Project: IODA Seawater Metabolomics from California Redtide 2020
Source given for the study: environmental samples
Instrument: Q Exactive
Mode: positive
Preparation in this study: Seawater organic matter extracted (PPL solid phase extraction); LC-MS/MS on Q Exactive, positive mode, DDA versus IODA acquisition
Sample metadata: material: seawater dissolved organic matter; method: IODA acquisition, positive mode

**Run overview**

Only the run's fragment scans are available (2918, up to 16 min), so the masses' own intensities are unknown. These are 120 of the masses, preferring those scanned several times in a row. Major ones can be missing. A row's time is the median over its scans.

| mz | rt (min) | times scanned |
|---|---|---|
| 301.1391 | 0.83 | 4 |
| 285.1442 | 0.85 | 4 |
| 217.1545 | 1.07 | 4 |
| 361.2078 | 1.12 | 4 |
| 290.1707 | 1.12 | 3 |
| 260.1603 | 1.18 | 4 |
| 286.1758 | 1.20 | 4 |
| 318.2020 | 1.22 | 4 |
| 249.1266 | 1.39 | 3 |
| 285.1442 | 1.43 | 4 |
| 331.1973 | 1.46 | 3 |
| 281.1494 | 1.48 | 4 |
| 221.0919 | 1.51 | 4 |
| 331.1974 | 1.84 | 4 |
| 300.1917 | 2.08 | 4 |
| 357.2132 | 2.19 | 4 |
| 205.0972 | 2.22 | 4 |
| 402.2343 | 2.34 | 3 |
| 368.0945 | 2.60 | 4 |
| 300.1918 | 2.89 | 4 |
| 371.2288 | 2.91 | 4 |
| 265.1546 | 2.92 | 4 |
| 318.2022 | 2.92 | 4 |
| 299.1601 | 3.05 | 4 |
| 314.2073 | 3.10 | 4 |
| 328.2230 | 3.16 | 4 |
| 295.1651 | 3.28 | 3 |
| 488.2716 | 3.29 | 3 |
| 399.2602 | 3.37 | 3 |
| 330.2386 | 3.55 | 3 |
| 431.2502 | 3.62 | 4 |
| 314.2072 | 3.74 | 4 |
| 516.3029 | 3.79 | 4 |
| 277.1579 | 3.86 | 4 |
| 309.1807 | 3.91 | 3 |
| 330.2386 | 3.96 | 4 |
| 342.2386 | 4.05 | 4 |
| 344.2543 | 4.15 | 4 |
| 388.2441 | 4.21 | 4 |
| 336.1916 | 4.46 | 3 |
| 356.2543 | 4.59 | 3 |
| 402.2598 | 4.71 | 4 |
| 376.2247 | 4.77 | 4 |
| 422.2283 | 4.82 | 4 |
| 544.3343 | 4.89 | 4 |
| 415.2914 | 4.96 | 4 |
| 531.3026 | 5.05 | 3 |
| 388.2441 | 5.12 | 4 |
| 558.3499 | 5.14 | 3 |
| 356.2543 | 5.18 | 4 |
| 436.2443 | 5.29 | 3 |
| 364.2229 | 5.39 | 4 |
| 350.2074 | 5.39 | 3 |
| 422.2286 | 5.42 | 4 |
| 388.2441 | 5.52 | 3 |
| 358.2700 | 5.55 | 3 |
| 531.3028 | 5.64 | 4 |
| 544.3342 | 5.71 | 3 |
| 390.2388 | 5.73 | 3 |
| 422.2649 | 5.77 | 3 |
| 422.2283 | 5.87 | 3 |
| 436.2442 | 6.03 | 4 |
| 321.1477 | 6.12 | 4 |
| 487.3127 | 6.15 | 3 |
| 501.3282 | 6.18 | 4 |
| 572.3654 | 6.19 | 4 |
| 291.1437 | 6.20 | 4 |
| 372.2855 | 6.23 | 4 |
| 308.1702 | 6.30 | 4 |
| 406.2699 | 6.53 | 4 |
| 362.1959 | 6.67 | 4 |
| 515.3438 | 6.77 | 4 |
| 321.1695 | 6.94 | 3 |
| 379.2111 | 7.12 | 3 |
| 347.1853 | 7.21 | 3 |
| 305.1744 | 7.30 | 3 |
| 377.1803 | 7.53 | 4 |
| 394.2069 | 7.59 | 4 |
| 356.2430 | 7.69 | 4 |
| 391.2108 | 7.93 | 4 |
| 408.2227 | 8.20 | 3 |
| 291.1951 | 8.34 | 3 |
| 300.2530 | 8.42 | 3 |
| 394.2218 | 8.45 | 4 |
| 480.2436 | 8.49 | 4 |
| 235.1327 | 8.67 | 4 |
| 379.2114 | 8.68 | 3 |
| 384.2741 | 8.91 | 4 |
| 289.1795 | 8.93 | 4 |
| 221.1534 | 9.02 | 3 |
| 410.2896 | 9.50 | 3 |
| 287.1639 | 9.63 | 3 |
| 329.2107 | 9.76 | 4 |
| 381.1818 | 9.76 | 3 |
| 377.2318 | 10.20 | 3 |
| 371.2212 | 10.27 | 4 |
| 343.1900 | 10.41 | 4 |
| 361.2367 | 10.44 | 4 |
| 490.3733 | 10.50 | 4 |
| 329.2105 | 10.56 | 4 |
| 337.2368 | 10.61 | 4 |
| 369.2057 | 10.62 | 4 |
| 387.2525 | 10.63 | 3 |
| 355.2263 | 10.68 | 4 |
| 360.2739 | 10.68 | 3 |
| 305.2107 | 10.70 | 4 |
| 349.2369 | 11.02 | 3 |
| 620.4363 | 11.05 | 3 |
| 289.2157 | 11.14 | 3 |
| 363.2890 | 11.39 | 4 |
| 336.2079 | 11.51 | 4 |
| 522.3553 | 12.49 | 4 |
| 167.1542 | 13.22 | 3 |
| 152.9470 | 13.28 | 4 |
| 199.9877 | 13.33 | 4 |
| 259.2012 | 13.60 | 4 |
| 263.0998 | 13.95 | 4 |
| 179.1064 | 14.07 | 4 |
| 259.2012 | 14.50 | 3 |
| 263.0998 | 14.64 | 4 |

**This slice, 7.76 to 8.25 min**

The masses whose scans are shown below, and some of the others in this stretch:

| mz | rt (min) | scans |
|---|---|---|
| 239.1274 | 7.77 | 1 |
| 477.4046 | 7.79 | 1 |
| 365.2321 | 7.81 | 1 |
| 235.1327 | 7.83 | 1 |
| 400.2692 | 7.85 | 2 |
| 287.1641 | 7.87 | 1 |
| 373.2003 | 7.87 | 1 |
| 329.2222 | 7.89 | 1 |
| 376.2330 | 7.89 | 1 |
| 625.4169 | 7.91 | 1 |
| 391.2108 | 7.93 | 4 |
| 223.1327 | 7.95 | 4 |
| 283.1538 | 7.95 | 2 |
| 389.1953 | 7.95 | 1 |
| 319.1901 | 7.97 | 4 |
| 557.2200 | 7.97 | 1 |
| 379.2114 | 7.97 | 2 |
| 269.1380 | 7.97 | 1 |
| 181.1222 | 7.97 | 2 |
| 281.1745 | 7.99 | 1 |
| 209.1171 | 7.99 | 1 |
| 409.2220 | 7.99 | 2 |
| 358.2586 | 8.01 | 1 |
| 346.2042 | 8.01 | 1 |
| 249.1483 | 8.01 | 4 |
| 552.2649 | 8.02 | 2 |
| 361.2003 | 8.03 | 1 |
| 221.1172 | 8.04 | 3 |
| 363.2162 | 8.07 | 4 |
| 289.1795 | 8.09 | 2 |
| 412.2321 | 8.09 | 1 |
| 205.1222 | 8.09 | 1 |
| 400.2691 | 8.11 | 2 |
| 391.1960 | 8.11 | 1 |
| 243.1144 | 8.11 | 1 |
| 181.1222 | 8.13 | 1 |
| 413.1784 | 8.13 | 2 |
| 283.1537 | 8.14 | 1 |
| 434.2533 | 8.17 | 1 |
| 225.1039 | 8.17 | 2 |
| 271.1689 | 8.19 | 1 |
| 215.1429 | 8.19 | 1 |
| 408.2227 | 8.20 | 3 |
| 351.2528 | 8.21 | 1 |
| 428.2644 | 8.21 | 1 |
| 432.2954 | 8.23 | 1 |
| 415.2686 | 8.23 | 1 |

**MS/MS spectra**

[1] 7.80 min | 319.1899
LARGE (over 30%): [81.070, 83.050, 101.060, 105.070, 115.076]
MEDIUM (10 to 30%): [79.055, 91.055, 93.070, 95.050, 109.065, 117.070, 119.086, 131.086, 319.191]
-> Tentatively the lipid FA 18:6;O2 methyl ester (C19H26O4, [M+H]+). Confidence 0.68.
Annotated peaks: 319.191 precursor; 131.086 C10H11+; 119.086 C9H11+; 117.070 C9H9+; 115.076 C6H11O2+; 109.065 C7H9O+; 105.070 C8H9+; 101.060 C5H9O2+; 95.050 C6H7O+; 93.070 C7H9+; 91.055 C7H7+; 83.050 C5H7O+; 81.070 C6H9+; 79.055 C6H7+

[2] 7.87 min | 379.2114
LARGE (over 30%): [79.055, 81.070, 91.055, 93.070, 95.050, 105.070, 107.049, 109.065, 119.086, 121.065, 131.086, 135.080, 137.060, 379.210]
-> C21H31O6+; most likely C21H30O6 as [M+H]+. No structure assigned. Confidence 0.74.
Annotated peaks: 379.210 precursor; 137.060 C8H9O2+; 135.080 C9H11O+; 131.086 C10H11+; 121.065 C8H9O+; 119.086 C9H11+; 109.065 C7H9O+; 107.049 C7H7O+; 105.070 C8H9+; 95.050 C6H7O+; 93.070 C7H9+; 91.055 C7H7+; 81.070 C6H9+; 79.055 C6H7+

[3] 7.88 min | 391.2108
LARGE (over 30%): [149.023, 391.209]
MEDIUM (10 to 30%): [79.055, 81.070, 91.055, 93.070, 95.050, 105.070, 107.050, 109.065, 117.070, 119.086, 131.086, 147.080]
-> By mass alone: 131.086 C10H11+, 119.086 C9H11+, 117.070 C9H9+, 109.065 C7H9O+, 107.050 C7H7O+, 105.070 C8H9+, 95.050 C6H7O+, 93.070 C7H9+, 91.055 C7H7+.

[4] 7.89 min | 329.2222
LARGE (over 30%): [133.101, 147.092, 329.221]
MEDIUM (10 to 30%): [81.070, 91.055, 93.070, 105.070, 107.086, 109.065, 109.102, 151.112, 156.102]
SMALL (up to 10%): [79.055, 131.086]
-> Tentative formulas, best first: C20H29N2O2+ 0.69. If right, neutral C20H28N2O2, [M+H]+. If C20H29N2O2+: assigned ions: 156.102 C8H14NO2+, 151.112 C10H15O+, 147.092 C9H11N2+, 133.101 C10H13+, 131.086 C10H11+, 109.102 C8H13+, 109.065 C7H9O+, 107.086 C8H11+, 105.070 C8H9+, 93.070 C7H9+, 91.055 C7H7+, 81.070 C6H9+, 79.055 C6H7+.

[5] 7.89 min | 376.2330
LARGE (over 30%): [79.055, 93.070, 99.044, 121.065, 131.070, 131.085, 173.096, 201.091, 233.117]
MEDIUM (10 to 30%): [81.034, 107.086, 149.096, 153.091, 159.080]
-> Tentative composition C18H34NO7+. Another ion of the same compound would help confirm this. Confidence 0.83.
Annotated peaks: 201.091 C13H13O2+; 173.096 C12H13O+; 159.080 C11H11O+; 153.091 C9H13O2+; 149.096 C10H13O+; 131.085 C10H11+; 131.070 C6H11O3+; 121.065 C8H9O+; 107.086 C8H11+; 99.044 C5H7O2+; 93.070 C7H9+; 81.034 C5H5O+; 79.055 C6H7+

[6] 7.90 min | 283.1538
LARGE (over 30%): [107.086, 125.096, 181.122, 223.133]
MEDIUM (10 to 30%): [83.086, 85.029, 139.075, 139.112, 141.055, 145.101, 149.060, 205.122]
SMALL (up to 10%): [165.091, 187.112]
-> C15H23O5+; most likely C15H22O5 as [M+H]+. No structure assigned. Confidence 0.89.
Annotated peaks: 223.133 C13H19O3+ (loss of C2H4O2); 205.122 C13H17O2+ (loss of C2H6O3); 187.112 C13H15O+; 181.122 C11H17O2+; 165.091 C10H13O2+; 149.060 C9H9O2+; 145.101 C11H13+; 141.055 C7H9O3+; 139.112 C9H15O+; 139.075 C8H11O2+; 125.096 C8H13O+; 107.086 C8H11+; 85.029 C4H5O2+; 83.086 C6H11+

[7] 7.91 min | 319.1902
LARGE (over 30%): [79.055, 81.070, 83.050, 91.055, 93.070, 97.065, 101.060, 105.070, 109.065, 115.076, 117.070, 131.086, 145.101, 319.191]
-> Tentatively the lipid FA 18:6;O2 methyl ester (C19H26O4, [M+H]+). Confidence 0.68.
Annotated peaks: 319.191 precursor; 145.101 C11H13+; 131.086 C10H11+; 117.070 C9H9+; 115.076 C6H11O2+; 109.065 C7H9O+; 105.070 C8H9+; 101.060 C5H9O2+; 97.065 C6H9O+; 93.070 C7H9+; 91.055 C7H7+; 83.050 C5H7O+; 81.070 C6H9+; 79.055 C6H7+

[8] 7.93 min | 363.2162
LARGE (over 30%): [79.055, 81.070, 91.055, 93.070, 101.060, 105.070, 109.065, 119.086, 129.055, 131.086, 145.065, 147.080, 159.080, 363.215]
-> C21H31O5+; most likely C21H30O5 as [M+H]+. No structure assigned. Confidence 0.75.
Annotated peaks: 363.215 precursor; 159.080 C11H11O+; 147.080 C10H11O+; 145.065 C10H9O+; 131.086 C10H11+; 129.055 C6H9O3+; 119.086 C9H11+; 109.065 C7H9O+; 105.070 C8H9+; 101.060 C5H9O2+; 93.070 C7H9+; 91.055 C7H7+; 81.070 C6H9+; 79.055 C6H7+

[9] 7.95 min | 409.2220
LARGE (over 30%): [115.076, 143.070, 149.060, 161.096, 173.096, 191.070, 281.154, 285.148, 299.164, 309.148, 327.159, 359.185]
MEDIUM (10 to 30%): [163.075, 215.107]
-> C22H33O7+; most likely C22H32O7 as [M+H]+. No structure assigned. Confidence 0.89.
Annotated peaks: 359.185 C21H27O5+; 327.159 C20H23O4+; 309.148 C20H21O3+; 299.164 C19H23O3+; 281.154 C19H21O2+; 215.107 C14H15O2+; 191.070 C11H11O3+; 173.096 C12H13O+; 163.075 C10H11O2+; 161.096 C11H13O+; 149.060 C9H9O2+; 143.070 C7H11O3+; 115.076 C6H11O2+

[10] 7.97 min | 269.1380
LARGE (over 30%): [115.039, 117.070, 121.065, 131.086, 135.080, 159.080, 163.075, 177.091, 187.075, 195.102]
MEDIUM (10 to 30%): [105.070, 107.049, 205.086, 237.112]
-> C14H21O5+; most likely C14H20O5 as [M+H]+. No structure assigned. Confidence 0.89.
Annotated peaks: 237.112 C13H17O4+ (loss of CH4O); 205.086 C12H13O3+; 195.102 C11H15O3+ (loss of C3H6O2); 187.075 C12H11O2+; 177.091 C11H13O2+ (loss of C3H8O3); 163.075 C10H11O2+; 159.080 C11H11O+; 135.080 C9H11O+; 131.086 C10H11+; 121.065 C8H9O+; 117.070 C9H9+; 115.039 C5H7O3+; 107.049 C7H7O+; 105.070 C8H9+

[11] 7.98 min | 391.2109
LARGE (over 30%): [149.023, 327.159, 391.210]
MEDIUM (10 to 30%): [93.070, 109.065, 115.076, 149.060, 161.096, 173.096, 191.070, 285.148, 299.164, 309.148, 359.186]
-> Losses from the precursor: CH4O to 359.186. By mass alone: 115.076 C6H11O2+, 109.065 C7H9O+, 93.070 C7H9+.

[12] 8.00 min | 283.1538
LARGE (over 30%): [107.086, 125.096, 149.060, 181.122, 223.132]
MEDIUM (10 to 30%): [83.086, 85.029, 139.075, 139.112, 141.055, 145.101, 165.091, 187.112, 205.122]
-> C15H23O5+; most likely C15H22O5 as [M+H]+. No structure assigned. Confidence 0.88.
Annotated peaks: 223.132 C13H19O3+ (loss of C2H4O2); 205.122 C13H17O2+ (loss of C2H6O3); 187.112 C13H15O+; 181.122 C11H17O2+; 165.091 C10H13O2+; 149.060 C9H9O2+; 145.101 C11H13+; 141.055 C7H9O3+; 139.112 C9H15O+; 139.075 C8H11O2+; 125.096 C8H13O+; 107.086 C8H11+; 85.029 C4H5O2+; 83.086 C6H11+

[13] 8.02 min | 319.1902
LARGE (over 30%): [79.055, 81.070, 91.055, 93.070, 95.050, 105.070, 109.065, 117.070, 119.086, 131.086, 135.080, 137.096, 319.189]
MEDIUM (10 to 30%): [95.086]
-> C19H27O4+; most likely C19H26O4 as [M+H]+. No structure assigned. Confidence 0.84.
Annotated peaks: 319.189 precursor; 137.096 C9H13O+; 135.080 C9H11O+; 131.086 C10H11+; 119.086 C9H11+; 117.070 C9H9+; 109.065 C7H9O+; 105.070 C8H9+; 95.086 C7H11+; 95.050 C6H7O+; 93.070 C7H9+; 91.055 C7H7+; 81.070 C6H9+; 79.055 C6H7+

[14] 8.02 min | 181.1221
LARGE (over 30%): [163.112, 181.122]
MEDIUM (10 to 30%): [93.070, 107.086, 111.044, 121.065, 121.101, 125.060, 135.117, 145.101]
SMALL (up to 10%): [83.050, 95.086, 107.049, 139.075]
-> Ion formula C11H17O2+; adduct and structure open. Confidence 1.00. Likely class: Benzofurans.
Annotated peaks: 181.122 precursor; 163.112 C11H15O+ (loss of H2O); 145.101 C11H13+ (loss of 2 H2O); 139.075 C8H11O2+ (loss of C3H6); 135.117 C10H15+ (loss of CH2O2); 125.060 C7H9O2+ (loss of C4H8); 121.101 C9H13+ (loss of C2H4O2); 121.065 C8H9O+ (loss of C3H8O); 111.044 C6H7O2+ (loss of C5H10); 107.086 C8H11+ (loss of C3H6O2); 107.049 C7H7O+ (loss of C4H10O); 95.086 C7H11+ (loss of C4H6O2); 93.070 C7H9+ (loss of C4H8O2); 83.050 C5H7O+ (loss of C6H10O)

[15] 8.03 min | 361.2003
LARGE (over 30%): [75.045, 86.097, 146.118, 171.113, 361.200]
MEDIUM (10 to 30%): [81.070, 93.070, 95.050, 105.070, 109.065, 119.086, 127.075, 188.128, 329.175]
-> Losses from the precursor: CH4O to 329.175. By mass alone: 171.113 C8H15N2O2+, 146.118 C7H16NO2+, 127.075 C7H11O2+, 119.086 C9H11+, 109.065 C7H9O+, 105.070 C8H9+, 95.050 C6H7O+, 93.070 C7H9+, 86.097 C5H12N+.

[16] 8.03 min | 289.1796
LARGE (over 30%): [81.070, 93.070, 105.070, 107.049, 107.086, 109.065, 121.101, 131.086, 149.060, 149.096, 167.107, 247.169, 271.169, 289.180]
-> C18H25O3+; most likely C18H24O3 as [M+H]+. No structure assigned. Confidence 0.84.
Annotated peaks: 289.180 precursor; 271.169 C18H23O2+ (loss of H2O); 247.169 C16H23O2+ (loss of C2H2O); 167.107 C10H15O2+; 149.096 C10H13O+; 149.060 C9H9O2+; 131.086 C10H11+; 121.101 C9H13+; 109.065 C7H9O+; 107.086 C8H11+; 107.049 C7H7O+; 105.070 C8H9+; 93.070 C7H9+; 81.070 C6H9+

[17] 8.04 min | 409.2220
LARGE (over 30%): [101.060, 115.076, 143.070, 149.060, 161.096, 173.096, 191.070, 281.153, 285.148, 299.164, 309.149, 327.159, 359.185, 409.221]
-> C22H33O7+; most likely C22H32O7 as [M+H]+. No structure assigned. Confidence 0.89.
Annotated peaks: 409.221 precursor; 359.185 C21H27O5+; 327.159 C20H23O4+; 309.149 C20H21O3+; 299.164 C19H23O3+; 281.153 C19H21O2+; 191.070 C11H11O3+; 173.096 C12H13O+; 161.096 C11H13O+; 149.060 C9H9O2+; 143.070 C7H11O3+; 115.076 C6H11O2+; 101.060 C5H9O2+

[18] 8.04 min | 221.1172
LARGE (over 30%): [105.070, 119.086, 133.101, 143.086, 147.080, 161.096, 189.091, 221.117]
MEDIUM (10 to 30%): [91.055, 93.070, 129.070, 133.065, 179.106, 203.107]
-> Ion formula C13H17O3+; adduct and structure open. Confidence 1.00.
Annotated peaks: 221.117 precursor; 203.107 C13H15O2+ (loss of H2O); 189.091 C12H13O2+ (loss of CH4O); 179.106 C11H15O2+ (loss of C2H2O); 161.096 C11H13O+ (loss of C2H4O2); 147.080 C10H11O+ (loss of C3H6O2); 143.086 C11H11+ (loss of C2H6O3); 133.101 C10H13+ (loss of C3H4O3); 133.065 C9H9O+ (loss of C4H8O2); 129.070 C10H9+ (loss of C3H8O3); 119.086 C9H11+; 105.070 C8H9+; 93.070 C7H9+; 91.055 C7H7+

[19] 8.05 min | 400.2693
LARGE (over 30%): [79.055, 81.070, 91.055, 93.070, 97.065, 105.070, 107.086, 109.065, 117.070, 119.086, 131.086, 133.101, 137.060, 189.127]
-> Ion formula C21H38NO6+; adduct and structure open. Confidence 0.97.
Annotated peaks: 189.127 C13H17O+; 137.060 C8H9O2+; 133.101 C10H13+; 131.086 C10H11+; 119.086 C9H11+; 117.070 C9H9+; 109.065 C7H9O+; 107.086 C8H11+; 105.070 C8H9+; 97.065 C6H9O+; 93.070 C7H9+; 91.055 C7H7+; 81.070 C6H9+; 79.055 C6H7+

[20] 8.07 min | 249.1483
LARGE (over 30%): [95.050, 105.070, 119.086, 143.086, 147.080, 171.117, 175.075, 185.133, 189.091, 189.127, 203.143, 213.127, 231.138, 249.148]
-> C15H21O3+; most likely C15H20O3 as [M+H]+. No structure assigned. Confidence 0.91.
Annotated peaks: 249.148 precursor; 231.138 C15H19O2+ (loss of H2O); 213.127 C15H17O+ (loss of 2 H2O); 203.143 C14H19O+ (loss of CH2O2); 189.127 C13H17O+ (loss of C2H4O2); 189.091 C12H13O2+ (loss of C3H8O); 185.133 C14H17+ (loss of CH2O2 + H2O); 175.075 C11H11O2+ (loss of C4H10O); 171.117 C13H15+ (loss of C2H6O3); 147.080 C10H11O+; 143.086 C11H11+; 119.086 C9H11+; 105.070 C8H9+; 95.050 C6H7O+

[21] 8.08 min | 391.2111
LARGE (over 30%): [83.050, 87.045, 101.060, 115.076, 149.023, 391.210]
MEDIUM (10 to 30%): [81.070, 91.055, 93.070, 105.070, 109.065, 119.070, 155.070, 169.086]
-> Formula only (level 4): ion C22H31O6+; adduct uncertain.
Annotated peaks: 391.210 precursor; 169.086 C9H13O3+; 155.070 C8H11O3+; 149.023 C8H5O3+; 119.070 C5H11O3+; 115.076 C6H11O2+; 109.065 C7H9O+; 105.070 C8H9+; 101.060 C5H9O2+; 93.070 C7H9+; 91.055 C7H7+; 87.045 C4H7O2+; 83.050 C5H7O+; 81.070 C6H9+

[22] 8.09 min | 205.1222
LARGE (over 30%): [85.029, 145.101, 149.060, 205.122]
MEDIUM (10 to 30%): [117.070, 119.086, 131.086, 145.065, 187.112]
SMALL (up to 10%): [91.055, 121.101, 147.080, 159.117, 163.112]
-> Ion formula C13H17O2+; adduct and structure open. Confidence 1.00.
Annotated peaks: 205.122 precursor; 187.112 C13H15O+ (loss of H2O); 163.112 C11H15O+ (loss of C2H2O); 159.117 C12H15+ (loss of CH2O2); 149.060 C9H9O2+ (loss of C4H8); 147.080 C10H11O+ (loss of C3H6O); 145.101 C11H13+ (loss of C2H4O2); 145.065 C10H9O+ (loss of C3H8O); 131.086 C10H11+ (loss of C3H6O2); 121.101 C9H13+ (loss of C4H4O2); 119.086 C9H11+ (loss of C4H6O2); 117.070 C9H9+ (loss of C4H8O2); 91.055 C7H7+; 85.029 C4H5O2+

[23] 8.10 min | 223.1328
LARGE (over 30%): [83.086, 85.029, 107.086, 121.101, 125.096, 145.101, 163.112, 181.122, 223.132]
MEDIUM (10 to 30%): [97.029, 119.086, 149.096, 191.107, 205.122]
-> Ion formula C13H19O3+; adduct and structure open. Confidence 1.00.
Annotated peaks: 223.132 precursor; 205.122 C13H17O2+ (loss of H2O); 191.107 C12H15O2+ (loss of CH4O); 181.122 C11H17O2+ (loss of C2H2O); 163.112 C11H15O+ (loss of C2H4O2); 149.096 C10H13O+ (loss of C3H6O2); 145.101 C11H13+ (loss of C2H6O3); 125.096 C8H13O+ (loss of C5H6O2); 121.101 C9H13+; 119.086 C9H11+; 107.086 C8H11+; 97.029 C5H5O2+; 85.029 C4H5O2+; 83.086 C6H11+

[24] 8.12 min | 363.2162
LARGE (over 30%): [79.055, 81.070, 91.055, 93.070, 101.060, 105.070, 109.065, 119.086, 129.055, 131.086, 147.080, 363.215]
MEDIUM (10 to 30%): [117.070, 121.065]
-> Level 3: C21H30O5 | [M+H]+ | Hydrocortisone or isomer | CC12CCC(=O)C=C1CCC1C2C(O)CC2(C)C1CCC2(O)C(=O)CO.
Annotated peaks: 363.215 precursor; 147.080 C10H11O+; 131.086 C10H11+; 121.065 C8H9O+; 119.086 C9H11+; 117.070 C9H9+; 109.065 C7H9O+; 105.070 C8H9+; 93.070 C7H9+; 91.055 C7H7+; 81.070 C6H9+; 79.055 C6H7+

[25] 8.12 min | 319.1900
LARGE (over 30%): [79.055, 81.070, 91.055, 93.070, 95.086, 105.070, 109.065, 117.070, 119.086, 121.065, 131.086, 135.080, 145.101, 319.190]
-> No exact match. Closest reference: 4-Androsten-11beta-ol-3,17-dione, CC12CC(O)C3C(CCC4=CC(=O)CCC43C)C1CCC2=O ([M+H]+ 303.1955), shifted by +15.9949 (+O). 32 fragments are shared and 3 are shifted. Likely C19H26O4, observed as [M+H]+. The formula is firmer than the structure.
Annotated peaks: 319.190 precursor; 145.101 C11H13+; 135.080 C9H11O+; 131.086 C10H11+; 121.065 C8H9O+; 119.086 C9H11+; 117.070 C9H9+; 109.065 C7H9O+; 105.070 C8H9+; 95.086 C7H11+; 93.070 C7H9+; 91.055 C7H7+; 81.070 C6H9+; 79.055 C6H7+

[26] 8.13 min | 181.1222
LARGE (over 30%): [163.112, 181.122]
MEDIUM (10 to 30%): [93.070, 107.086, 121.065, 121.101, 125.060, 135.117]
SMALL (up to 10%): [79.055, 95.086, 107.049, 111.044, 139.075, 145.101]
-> Ion formula C11H17O2+; adduct and structure open. Confidence 1.00.
Annotated peaks: 181.122 precursor; 163.112 C11H15O+ (loss of H2O); 145.101 C11H13+ (loss of 2 H2O); 139.075 C8H11O2+ (loss of C3H6); 135.117 C10H15+ (loss of CH2O2); 125.060 C7H9O2+ (loss of C4H8); 121.101 C9H13+ (loss of C2H4O2); 121.065 C8H9O+ (loss of C3H8O); 111.044 C6H7O2+ (loss of C5H10); 107.086 C8H11+ (loss of C3H6O2); 107.049 C7H7O+ (loss of C4H10O); 95.086 C7H11+ (loss of C4H6O2); 93.070 C7H9+ (loss of C4H8O2); 79.055 C6H7+

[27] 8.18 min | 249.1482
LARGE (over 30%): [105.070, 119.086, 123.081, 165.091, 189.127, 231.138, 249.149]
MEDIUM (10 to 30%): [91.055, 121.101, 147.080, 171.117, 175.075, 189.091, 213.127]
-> Ion formula C15H21O3+; adduct and structure open. Confidence 1.00. Likely class: Prenol lipids.
Annotated peaks: 249.149 precursor; 231.138 C15H19O2+ (loss of H2O); 213.127 C15H17O+ (loss of 2 H2O); 189.127 C13H17O+ (loss of C2H4O2); 189.091 C12H13O2+ (loss of C3H8O); 175.075 C11H11O2+ (loss of C4H10O); 171.117 C13H15+ (loss of C2H6O3); 165.091 C10H13O2+ (loss of C5H8O); 147.080 C10H11O+; 123.081 C8H11O+; 121.101 C9H13+; 119.086 C9H11+; 105.070 C8H9+; 91.055 C7H7+

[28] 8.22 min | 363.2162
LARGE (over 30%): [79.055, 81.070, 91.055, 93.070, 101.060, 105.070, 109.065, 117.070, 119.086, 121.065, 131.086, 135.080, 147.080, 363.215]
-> C21H31O5+; most likely C21H30O5 as [M+H]+. No structure assigned. Confidence 0.75.
Annotated peaks: 363.215 precursor; 147.080 C10H11O+; 135.080 C9H11O+; 131.086 C10H11+; 121.065 C8H9O+; 119.086 C9H11+; 117.070 C9H9+; 109.065 C7H9O+; 105.070 C8H9+; 101.060 C5H9O2+; 93.070 C7H9+; 91.055 C7H7+; 81.070 C6H9+; 79.055 C6H7+

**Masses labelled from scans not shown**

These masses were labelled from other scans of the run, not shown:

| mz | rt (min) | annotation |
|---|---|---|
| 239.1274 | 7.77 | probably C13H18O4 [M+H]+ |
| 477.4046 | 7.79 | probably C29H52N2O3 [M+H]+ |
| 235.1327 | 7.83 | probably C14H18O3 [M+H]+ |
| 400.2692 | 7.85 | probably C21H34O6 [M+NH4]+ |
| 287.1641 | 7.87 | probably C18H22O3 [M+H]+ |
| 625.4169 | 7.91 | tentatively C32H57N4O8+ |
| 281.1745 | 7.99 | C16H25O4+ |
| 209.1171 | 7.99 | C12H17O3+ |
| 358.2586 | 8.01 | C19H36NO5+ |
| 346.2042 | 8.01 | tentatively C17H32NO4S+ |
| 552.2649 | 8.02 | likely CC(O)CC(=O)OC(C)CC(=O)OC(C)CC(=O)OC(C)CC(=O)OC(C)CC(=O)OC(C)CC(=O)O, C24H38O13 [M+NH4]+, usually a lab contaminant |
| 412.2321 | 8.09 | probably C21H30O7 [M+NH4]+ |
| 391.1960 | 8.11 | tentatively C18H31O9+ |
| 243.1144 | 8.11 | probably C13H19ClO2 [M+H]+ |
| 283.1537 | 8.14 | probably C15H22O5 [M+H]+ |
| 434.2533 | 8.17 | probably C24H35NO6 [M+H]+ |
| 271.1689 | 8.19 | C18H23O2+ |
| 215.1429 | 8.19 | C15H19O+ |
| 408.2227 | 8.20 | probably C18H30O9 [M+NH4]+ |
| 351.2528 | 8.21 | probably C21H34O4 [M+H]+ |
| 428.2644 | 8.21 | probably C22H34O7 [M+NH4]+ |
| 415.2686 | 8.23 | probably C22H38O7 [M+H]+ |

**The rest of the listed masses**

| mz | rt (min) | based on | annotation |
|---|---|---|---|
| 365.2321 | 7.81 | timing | probably [M+H-H2O]+ of the molecule that gives 400.2692 (C21H34O6) |
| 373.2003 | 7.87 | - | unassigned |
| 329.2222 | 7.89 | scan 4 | unassigned |
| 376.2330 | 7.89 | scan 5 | tentatively C18H34NO7+ |
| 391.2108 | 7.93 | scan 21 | C22H31O6+ |
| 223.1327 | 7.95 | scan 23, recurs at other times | C13H19O3+ (perhaps background, or a peak's tail) |
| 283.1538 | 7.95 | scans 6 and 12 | probably C15H22O5 [M+H]+ |
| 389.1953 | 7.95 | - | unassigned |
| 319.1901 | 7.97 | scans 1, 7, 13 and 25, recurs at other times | tentatively FA 18:6;O2 methyl ester, C19H26O4 [M+H]+ (perhaps background, or a peak's tail) |
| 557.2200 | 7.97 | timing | probably [M+Na]+ of the molecule that gives 552.2649 (C24H38O13), usually a lab contaminant |
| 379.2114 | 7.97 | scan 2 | probably C21H30O6 [M+H]+ |
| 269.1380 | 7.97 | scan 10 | probably C14H20O5 [M+H]+ |
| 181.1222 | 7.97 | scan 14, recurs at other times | C11H17O2+ (perhaps background, or a peak's tail) |
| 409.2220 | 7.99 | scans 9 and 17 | probably C22H32O7 [M+H]+ |
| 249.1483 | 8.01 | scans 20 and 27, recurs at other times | probably C15H20O3 [M+H]+ (perhaps background, or a peak's tail) |
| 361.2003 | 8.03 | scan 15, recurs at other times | unassigned (perhaps background, or a peak's tail) |
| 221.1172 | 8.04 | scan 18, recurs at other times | C13H17O3+ (perhaps background, or a peak's tail) |
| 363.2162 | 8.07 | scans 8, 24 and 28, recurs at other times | tentatively Hydrocortisone or an isomer, C21H30O5 [M+H]+ (perhaps background, or a peak's tail) |
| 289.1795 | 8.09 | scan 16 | probably C18H24O3 [M+H]+ |
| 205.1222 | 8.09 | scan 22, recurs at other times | C13H17O2+ (perhaps background, or a peak's tail) |
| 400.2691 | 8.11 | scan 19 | C21H38NO6+ |
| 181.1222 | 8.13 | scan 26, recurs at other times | C11H17O2+ (perhaps background, or a peak's tail) |
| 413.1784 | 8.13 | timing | probably [M+Na]+ of the molecule that gives 408.2227 (C18H30O9) |
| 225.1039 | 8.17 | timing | probably [M+H-H2O]+ of the molecule that gives 243.1144 (C13H19ClO2) |
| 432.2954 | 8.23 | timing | probably [M+NH4]+ of the molecule that gives 415.2686 (C22H38O7) |

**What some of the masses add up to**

- At 7.85 min, 2 masses probably come from one molecule, C21H34O6: 400.2692 [M+NH4]+ and 365.2321 [M+H-H2O]+.
- At 8.02 min, 2 masses probably come from one molecule, likely CC(O)CC(=O)OC(C)CC(=O)OC(C)CC(=O)OC(C)CC(=O)OC(C)CC(=O)OC(C)CC(=O)O (C24H38O13), usually a lab contaminant: 552.2649 [M+NH4]+ and 557.2200 [M+Na]+.
- At 8.11 min, 2 masses probably come from one molecule, C13H19ClO2: 243.1144 [M+H]+ and 225.1039 [M+H-H2O]+.
- At 8.20 min, 2 masses probably come from one molecule, C18H30O9: 408.2227 [M+NH4]+ and 413.1784 [M+Na]+.
- At 8.23 min, 2 masses probably come from one molecule, C22H38O7: 415.2686 [M+H]+ and 432.2954 [M+NH4]+.